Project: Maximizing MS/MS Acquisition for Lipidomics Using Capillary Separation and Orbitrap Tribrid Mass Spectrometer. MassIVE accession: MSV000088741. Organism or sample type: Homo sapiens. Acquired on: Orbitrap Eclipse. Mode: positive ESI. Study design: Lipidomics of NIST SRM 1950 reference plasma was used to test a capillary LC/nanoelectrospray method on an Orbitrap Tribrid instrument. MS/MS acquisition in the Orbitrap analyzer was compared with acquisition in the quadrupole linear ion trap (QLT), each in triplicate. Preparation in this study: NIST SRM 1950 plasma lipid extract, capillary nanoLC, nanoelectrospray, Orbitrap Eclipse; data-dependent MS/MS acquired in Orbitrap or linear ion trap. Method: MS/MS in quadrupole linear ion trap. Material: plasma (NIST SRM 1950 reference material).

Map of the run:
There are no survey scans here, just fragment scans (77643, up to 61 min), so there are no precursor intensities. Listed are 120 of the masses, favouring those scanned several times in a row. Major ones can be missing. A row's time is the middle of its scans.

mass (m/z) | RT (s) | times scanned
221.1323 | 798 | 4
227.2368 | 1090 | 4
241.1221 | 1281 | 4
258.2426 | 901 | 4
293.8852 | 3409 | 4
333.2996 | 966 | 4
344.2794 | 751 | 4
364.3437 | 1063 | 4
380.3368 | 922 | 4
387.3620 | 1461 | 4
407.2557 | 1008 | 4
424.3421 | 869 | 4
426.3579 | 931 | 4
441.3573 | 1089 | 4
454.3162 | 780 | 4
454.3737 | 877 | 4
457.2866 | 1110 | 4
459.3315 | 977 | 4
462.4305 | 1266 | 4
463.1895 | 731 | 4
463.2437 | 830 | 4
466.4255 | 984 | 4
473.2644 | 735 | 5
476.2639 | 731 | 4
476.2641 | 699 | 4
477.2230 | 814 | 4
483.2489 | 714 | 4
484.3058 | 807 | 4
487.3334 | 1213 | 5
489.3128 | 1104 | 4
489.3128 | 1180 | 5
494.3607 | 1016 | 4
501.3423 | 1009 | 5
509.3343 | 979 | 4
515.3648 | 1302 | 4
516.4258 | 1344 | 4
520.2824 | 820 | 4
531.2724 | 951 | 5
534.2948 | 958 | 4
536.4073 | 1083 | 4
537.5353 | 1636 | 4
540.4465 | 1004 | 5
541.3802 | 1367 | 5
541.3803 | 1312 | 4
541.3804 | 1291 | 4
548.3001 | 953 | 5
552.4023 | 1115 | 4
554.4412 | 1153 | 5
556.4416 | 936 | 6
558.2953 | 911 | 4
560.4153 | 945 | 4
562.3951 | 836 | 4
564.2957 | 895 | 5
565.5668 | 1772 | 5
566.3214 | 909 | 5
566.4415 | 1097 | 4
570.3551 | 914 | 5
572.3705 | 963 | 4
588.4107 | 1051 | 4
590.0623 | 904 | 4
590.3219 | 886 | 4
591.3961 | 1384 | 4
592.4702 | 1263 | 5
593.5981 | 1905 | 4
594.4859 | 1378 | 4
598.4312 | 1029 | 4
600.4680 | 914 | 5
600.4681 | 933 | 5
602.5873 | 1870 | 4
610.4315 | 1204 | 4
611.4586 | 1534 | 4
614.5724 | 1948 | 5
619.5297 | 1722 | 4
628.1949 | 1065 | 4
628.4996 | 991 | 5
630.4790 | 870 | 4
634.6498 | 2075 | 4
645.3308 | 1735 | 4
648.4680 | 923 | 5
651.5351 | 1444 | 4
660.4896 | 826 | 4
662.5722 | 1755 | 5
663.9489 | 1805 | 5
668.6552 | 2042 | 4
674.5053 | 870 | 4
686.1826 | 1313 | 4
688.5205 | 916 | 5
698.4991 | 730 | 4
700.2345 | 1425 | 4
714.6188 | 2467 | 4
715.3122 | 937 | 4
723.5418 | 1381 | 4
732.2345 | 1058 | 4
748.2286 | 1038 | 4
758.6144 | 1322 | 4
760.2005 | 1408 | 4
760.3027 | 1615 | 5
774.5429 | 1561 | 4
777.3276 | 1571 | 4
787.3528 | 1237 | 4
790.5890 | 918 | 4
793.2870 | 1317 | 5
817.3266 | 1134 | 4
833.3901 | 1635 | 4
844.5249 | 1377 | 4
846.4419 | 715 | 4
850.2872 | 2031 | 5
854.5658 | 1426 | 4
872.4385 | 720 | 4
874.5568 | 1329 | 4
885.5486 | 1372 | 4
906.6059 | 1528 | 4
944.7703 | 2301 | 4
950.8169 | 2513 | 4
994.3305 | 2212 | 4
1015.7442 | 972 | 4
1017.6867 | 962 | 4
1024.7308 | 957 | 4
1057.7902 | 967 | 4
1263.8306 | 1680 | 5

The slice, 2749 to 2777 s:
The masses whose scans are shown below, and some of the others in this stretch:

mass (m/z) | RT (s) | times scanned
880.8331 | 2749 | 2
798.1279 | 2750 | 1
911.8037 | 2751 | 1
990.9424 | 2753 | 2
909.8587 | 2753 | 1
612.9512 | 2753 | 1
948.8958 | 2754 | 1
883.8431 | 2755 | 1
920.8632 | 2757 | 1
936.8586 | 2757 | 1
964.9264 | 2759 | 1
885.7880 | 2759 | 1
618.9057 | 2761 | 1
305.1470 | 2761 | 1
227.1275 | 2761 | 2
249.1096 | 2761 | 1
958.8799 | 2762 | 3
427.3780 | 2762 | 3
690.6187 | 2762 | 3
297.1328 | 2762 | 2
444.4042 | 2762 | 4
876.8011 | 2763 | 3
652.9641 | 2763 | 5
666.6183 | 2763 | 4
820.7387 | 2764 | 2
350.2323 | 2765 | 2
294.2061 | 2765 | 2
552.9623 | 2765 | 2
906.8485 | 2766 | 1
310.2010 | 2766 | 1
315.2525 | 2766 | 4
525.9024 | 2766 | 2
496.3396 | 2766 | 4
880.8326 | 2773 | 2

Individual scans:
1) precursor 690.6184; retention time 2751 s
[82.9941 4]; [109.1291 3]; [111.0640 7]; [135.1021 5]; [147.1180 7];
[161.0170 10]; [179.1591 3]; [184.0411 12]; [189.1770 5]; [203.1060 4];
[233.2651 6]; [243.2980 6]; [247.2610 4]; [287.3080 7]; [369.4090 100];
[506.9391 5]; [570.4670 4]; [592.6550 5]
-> A weak lead: CE 20:4, C47H76O2, [M+NH4]+. Confidence 0.57.
Assigned peaks: 369.4090: C25H53O+

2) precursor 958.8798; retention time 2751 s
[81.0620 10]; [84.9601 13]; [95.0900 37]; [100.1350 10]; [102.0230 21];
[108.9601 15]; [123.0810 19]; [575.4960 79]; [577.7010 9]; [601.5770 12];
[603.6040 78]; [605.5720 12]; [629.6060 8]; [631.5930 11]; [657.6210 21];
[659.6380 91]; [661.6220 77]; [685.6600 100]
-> Composition C61H116NO6+; not identified further.

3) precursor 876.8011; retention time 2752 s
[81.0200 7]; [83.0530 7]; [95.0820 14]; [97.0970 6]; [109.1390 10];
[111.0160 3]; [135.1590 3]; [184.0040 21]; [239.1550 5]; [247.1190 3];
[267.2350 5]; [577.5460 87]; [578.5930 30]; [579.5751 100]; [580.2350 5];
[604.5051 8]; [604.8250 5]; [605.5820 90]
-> Best ion formula, uncertain: C55H106NO6+.

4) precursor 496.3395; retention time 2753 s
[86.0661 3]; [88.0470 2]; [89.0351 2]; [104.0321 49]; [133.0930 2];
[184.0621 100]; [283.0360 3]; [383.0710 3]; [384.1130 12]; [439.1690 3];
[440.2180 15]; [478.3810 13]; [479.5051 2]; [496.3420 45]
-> Composition C24H51NO7P+; not identified further. A better scan would help confirm this.

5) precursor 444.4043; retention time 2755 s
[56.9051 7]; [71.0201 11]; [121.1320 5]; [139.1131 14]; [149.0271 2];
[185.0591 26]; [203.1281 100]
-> Best ion formula, uncertain: C26H54NO4+. Confidence 0.89. Likely class: Fatty Acyls.
Structure candidates for C26H50O4 [M+NH4]+, most likely first: Dioctyl sebacate, CCCCCCCCOC(=O)CCCCCCCCC(=O)OCCCCCCCC: 0.18 | 10-O-octan-2-yl 1-O-octyl decanedioate, CCCCCCCCOC(=O)CCCCCCCCC(=O)OC(C)CCCCCC: 0.09 | 10-O-decan-2-yl 1-O-hexyl decanedioate, CCCCCCCCC(C)OC(=O)CCCCCCCCC(=O)OCCCCCC: 0.07 | dioctan-2-yl decanedioate, CCCCCCC(C)OC(=O)CCCCCCCCC(=O)OC(C)CCCCCC: 0.06 | 1-O-decyl 10-O-hexan-2-yl decanedioate, CCCCCCCCCCOC(=O)CCCCCCCCC(=O)OC(C)CCCC: 0.05 | something else: 0.55
Assigned peaks: 203.1281: C10H19O4+

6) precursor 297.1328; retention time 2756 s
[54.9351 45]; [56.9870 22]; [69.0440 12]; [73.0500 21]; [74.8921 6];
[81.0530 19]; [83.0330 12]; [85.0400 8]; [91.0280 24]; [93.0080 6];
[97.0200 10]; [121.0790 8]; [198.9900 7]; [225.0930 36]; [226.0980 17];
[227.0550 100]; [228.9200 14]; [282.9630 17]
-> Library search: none. No formula scored well.

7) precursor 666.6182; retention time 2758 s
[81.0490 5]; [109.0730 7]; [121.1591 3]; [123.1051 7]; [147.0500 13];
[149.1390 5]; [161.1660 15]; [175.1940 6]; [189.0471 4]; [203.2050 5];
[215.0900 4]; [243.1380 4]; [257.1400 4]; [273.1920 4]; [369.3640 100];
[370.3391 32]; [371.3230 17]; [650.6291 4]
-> Composition C45H80NO2+; not identified further. A better scan would help confirm this. Some main peaks are unassigned, so the spectrum may be mixed.

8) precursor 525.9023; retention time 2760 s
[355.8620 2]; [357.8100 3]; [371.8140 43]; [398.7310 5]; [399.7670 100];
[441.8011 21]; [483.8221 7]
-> Likely inorganic or metal-containing ion. Confidence 0.65.

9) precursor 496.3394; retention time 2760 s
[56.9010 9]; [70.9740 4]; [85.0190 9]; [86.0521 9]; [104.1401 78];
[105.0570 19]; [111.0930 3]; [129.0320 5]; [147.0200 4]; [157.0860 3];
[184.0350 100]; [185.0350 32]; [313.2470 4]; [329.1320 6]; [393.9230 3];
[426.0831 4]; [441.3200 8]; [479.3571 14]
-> Best ion formula, uncertain: C24H51NO7P+. A better scan would help confirm this.

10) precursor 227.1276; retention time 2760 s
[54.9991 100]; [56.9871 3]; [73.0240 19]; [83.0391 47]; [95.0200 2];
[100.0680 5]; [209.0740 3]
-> Composition C12H19O4+; not identified further. A better scan would help confirm this. Some main peaks are unassigned, so the spectrum may be mixed.

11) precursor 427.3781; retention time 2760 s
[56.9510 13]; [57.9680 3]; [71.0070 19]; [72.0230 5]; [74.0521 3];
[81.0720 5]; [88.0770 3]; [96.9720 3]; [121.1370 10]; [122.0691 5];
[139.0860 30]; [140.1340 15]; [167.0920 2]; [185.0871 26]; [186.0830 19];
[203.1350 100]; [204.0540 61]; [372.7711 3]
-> Composition C26H51O4+; not identified further. A better scan would help confirm this. Some main peaks are unassigned, so the spectrum may be mixed.

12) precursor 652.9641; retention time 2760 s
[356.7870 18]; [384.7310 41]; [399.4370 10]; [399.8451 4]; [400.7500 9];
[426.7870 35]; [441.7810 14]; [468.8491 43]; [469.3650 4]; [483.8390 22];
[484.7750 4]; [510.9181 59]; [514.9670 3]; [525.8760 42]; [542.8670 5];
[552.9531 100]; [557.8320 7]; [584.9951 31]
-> Likely inorganic or metal-containing ion. Confidence 0.65.

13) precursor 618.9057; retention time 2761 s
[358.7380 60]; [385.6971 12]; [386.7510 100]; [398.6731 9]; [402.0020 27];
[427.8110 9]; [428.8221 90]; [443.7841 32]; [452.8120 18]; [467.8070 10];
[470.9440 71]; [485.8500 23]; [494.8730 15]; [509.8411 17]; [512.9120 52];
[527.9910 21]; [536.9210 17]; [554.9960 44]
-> Likely inorganic or metal-containing ion. Confidence 0.65.

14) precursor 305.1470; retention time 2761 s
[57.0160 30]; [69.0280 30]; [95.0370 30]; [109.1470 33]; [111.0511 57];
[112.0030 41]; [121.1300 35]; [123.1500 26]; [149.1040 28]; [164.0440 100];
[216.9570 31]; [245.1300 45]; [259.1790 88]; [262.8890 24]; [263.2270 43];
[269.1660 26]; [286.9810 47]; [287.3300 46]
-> Best ion formula, uncertain: C14H22N2NaO4+. Another ion of the same compound would help confirm this. Some main peaks are unassigned, so the spectrum may be mixed.

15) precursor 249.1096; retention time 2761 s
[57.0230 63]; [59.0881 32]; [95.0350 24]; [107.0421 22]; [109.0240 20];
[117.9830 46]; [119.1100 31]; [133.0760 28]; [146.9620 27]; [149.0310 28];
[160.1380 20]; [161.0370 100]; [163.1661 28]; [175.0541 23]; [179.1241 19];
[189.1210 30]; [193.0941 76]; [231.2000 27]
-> Composition C12H18NaO4+; not identified further. Another ion of the same compound would help confirm this. Some main peaks are unassigned, so the spectrum may be mixed.

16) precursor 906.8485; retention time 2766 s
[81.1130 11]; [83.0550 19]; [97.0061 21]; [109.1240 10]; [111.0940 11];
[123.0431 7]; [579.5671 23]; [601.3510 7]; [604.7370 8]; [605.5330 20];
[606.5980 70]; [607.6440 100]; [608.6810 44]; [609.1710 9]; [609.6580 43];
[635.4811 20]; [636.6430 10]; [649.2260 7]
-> Best ion formula, uncertain: C57H112NO6+.

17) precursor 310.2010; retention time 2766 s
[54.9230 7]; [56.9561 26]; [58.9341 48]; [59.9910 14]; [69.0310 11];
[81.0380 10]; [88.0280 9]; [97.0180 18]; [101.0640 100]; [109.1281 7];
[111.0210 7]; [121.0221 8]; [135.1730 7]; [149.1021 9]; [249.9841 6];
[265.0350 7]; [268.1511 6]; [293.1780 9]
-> Best ion formula, uncertain: C17H28NO4+. Some main peaks are unassigned, so the spectrum may be mixed.

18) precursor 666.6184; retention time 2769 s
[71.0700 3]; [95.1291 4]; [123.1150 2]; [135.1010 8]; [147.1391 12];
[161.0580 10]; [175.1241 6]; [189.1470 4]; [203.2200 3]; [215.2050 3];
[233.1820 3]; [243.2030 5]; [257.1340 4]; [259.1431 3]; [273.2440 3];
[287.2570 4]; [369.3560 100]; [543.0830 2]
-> Composition C45H80NO2+; not identified further. Some main peaks are unassigned, so the spectrum may be mixed.

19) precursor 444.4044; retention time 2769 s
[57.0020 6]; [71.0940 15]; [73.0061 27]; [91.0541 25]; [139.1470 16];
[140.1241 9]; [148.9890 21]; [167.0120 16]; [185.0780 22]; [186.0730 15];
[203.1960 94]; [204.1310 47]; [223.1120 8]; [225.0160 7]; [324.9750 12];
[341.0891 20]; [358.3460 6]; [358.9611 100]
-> Composition C26H54NO4+; not identified further. A better scan would help confirm this. Some main peaks are unassigned, so the spectrum may be mixed.

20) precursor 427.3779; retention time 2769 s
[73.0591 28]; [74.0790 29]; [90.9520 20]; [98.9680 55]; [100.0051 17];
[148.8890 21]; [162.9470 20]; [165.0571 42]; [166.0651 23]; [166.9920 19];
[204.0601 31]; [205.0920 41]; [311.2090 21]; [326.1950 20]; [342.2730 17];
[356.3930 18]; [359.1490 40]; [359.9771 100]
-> Composition C26H51O4+; not identified further. A better scan would help confirm this. Some main peaks are unassigned, so the spectrum may be mixed.

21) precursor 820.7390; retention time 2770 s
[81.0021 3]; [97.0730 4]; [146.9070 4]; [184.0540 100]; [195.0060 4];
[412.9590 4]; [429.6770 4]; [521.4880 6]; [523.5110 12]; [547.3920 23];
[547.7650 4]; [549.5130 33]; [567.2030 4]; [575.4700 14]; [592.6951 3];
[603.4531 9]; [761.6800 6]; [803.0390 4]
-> Best ion formula, uncertain: C51H98NO6+. A better scan would help confirm this. Some main peaks are unassigned, so the spectrum may be mixed.

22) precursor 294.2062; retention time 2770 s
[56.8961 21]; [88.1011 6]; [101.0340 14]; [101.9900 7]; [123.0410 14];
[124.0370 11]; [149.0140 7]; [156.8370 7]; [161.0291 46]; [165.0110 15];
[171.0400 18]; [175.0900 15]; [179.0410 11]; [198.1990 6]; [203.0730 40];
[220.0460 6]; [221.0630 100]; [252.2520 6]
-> Best ion formula, uncertain: C17H28NO3+. Some main peaks are unassigned, so the spectrum may be mixed.

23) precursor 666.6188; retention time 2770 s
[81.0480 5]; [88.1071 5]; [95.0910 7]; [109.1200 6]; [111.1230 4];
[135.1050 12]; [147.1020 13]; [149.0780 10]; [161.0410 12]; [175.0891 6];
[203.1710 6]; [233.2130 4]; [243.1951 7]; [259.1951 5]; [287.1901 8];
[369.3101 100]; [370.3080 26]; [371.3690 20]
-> Composition C45H80NO2+; not identified further. A better scan would help confirm this. Some main peaks are unassigned, so the spectrum may be mixed.

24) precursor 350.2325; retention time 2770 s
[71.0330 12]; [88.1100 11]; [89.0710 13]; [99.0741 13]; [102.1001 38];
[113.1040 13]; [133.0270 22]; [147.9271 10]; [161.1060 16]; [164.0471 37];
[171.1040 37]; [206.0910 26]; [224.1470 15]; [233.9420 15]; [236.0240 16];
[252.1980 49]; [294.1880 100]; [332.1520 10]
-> Best ion formula, uncertain: C20H32NO4+. A better scan would help confirm this.

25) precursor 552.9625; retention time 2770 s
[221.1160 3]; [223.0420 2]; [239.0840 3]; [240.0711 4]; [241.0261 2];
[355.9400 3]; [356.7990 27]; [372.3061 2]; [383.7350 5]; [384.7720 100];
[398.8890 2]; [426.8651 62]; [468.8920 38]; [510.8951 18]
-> Likely inorganic or metal-containing ion. Confidence 0.65.

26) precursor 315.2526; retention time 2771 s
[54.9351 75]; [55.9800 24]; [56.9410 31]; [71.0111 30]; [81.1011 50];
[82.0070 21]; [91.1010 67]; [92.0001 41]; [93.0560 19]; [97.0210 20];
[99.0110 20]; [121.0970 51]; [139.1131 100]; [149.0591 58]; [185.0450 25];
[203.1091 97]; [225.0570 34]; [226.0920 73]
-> Composition C18H35O4+; not identified further. A better scan would help confirm this. Some main peaks are unassigned, so the spectrum may be mixed.

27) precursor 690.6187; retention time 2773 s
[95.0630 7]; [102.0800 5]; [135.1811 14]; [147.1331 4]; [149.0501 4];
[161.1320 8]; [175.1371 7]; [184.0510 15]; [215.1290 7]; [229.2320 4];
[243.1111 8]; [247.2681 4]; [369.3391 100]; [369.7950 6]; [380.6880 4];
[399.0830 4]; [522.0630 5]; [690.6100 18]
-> Best ion formula, uncertain: C47H80NO2+. Confidence 0.57.
Assigned peaks: 690.6100: C47H80NO2+ (precursor) | 369.3391: C26H43N+• | 184.0510: C12H8O2+• | 161.1320: C12H17+

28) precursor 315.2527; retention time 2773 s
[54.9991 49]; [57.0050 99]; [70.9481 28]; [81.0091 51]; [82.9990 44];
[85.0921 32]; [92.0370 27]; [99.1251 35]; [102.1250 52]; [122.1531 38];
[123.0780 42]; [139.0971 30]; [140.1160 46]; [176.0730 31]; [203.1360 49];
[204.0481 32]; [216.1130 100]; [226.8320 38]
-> Best ion formula, uncertain: C18H35O4+. A better scan would help confirm this. Some main peaks are unassigned, so the spectrum may be mixed.

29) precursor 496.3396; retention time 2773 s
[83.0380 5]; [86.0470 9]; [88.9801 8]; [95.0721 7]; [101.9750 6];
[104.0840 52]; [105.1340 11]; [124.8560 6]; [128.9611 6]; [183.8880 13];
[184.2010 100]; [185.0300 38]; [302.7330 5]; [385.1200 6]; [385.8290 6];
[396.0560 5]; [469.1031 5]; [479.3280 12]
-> Best ion formula, uncertain: C24H51NO7P+. A better scan would help confirm this. Some main peaks are unassigned, so the spectrum may be mixed.

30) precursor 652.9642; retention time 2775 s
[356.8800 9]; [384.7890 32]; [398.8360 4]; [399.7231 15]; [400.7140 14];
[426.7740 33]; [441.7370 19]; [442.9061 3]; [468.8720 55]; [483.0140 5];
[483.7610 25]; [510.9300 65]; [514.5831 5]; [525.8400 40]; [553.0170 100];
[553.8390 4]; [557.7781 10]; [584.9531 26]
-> Likely inorganic or metal-containing ion. Confidence 0.65.

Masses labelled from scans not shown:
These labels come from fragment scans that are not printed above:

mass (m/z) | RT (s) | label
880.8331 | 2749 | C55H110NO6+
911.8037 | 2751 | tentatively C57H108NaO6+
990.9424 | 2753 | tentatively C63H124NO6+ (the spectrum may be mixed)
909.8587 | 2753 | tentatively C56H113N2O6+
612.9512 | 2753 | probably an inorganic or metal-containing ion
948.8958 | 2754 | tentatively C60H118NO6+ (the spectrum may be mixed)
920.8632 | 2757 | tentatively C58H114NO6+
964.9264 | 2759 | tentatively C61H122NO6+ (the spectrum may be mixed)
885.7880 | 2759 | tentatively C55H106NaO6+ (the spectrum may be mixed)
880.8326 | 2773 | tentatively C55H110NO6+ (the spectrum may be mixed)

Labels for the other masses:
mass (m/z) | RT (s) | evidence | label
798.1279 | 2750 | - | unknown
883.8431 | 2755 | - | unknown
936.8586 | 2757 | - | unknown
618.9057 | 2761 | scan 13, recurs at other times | probably an inorganic or metal-containing ion (perhaps background, or a peak's tail)
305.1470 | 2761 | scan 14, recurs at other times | tentatively C14H22N2NaO4+ (the spectrum may be mixed) (perhaps background, or a peak's tail)
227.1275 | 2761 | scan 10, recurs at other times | probably C12H19O4+ (the spectrum may be mixed) (perhaps background, or a peak's tail)
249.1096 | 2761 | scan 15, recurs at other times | probably C12H18NaO4+ (the spectrum may be mixed) (perhaps background, or a peak's tail)
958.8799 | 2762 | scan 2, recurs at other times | probably C61H116NO6+ (perhaps background, or a peak's tail)
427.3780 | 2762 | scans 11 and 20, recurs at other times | probably C26H51O4+ (the spectrum may be mixed) (perhaps background, or a peak's tail)
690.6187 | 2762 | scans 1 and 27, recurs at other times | tentatively CE 20:4, C47H76O2 [M+NH4]+ (perhaps background, or a peak's tail)
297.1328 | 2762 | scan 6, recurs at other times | unknown (perhaps background, or a peak's tail)
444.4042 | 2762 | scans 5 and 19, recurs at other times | tentatively C26H54NO4+ (perhaps background, or a peak's tail)
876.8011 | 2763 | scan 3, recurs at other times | tentatively C55H106NO6+ (perhaps background, or a peak's tail)
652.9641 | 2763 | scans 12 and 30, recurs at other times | probably an inorganic or metal-containing ion (perhaps background, or a peak's tail)
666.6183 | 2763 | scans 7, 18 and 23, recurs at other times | probably C45H80NO2+ (the spectrum may be mixed) (perhaps background, or a peak's tail)
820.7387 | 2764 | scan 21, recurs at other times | tentatively C51H98NO6+ (the spectrum may be mixed) (perhaps background, or a peak's tail)
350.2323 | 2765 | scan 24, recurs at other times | tentatively C20H32NO4+ (perhaps background, or a peak's tail)
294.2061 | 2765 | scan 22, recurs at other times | tentatively C17H28NO3+ (the spectrum may be mixed) (perhaps background, or a peak's tail)
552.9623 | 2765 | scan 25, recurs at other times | probably an inorganic or metal-containing ion (perhaps background, or a peak's tail)
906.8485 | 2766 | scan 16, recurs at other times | tentatively C57H112NO6+ (perhaps background, or a peak's tail)
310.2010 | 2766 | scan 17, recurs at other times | tentatively C17H28NO4+ (the spectrum may be mixed) (perhaps background, or a peak's tail)
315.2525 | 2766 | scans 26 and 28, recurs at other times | probably C18H35O4+ (the spectrum may be mixed) (perhaps background, or a peak's tail)
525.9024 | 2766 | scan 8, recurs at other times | probably an inorganic or metal-containing ion (perhaps background, or a peak's tail)
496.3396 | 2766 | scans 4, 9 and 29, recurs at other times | probably C24H51NO7P+ (perhaps background, or a peak's tail)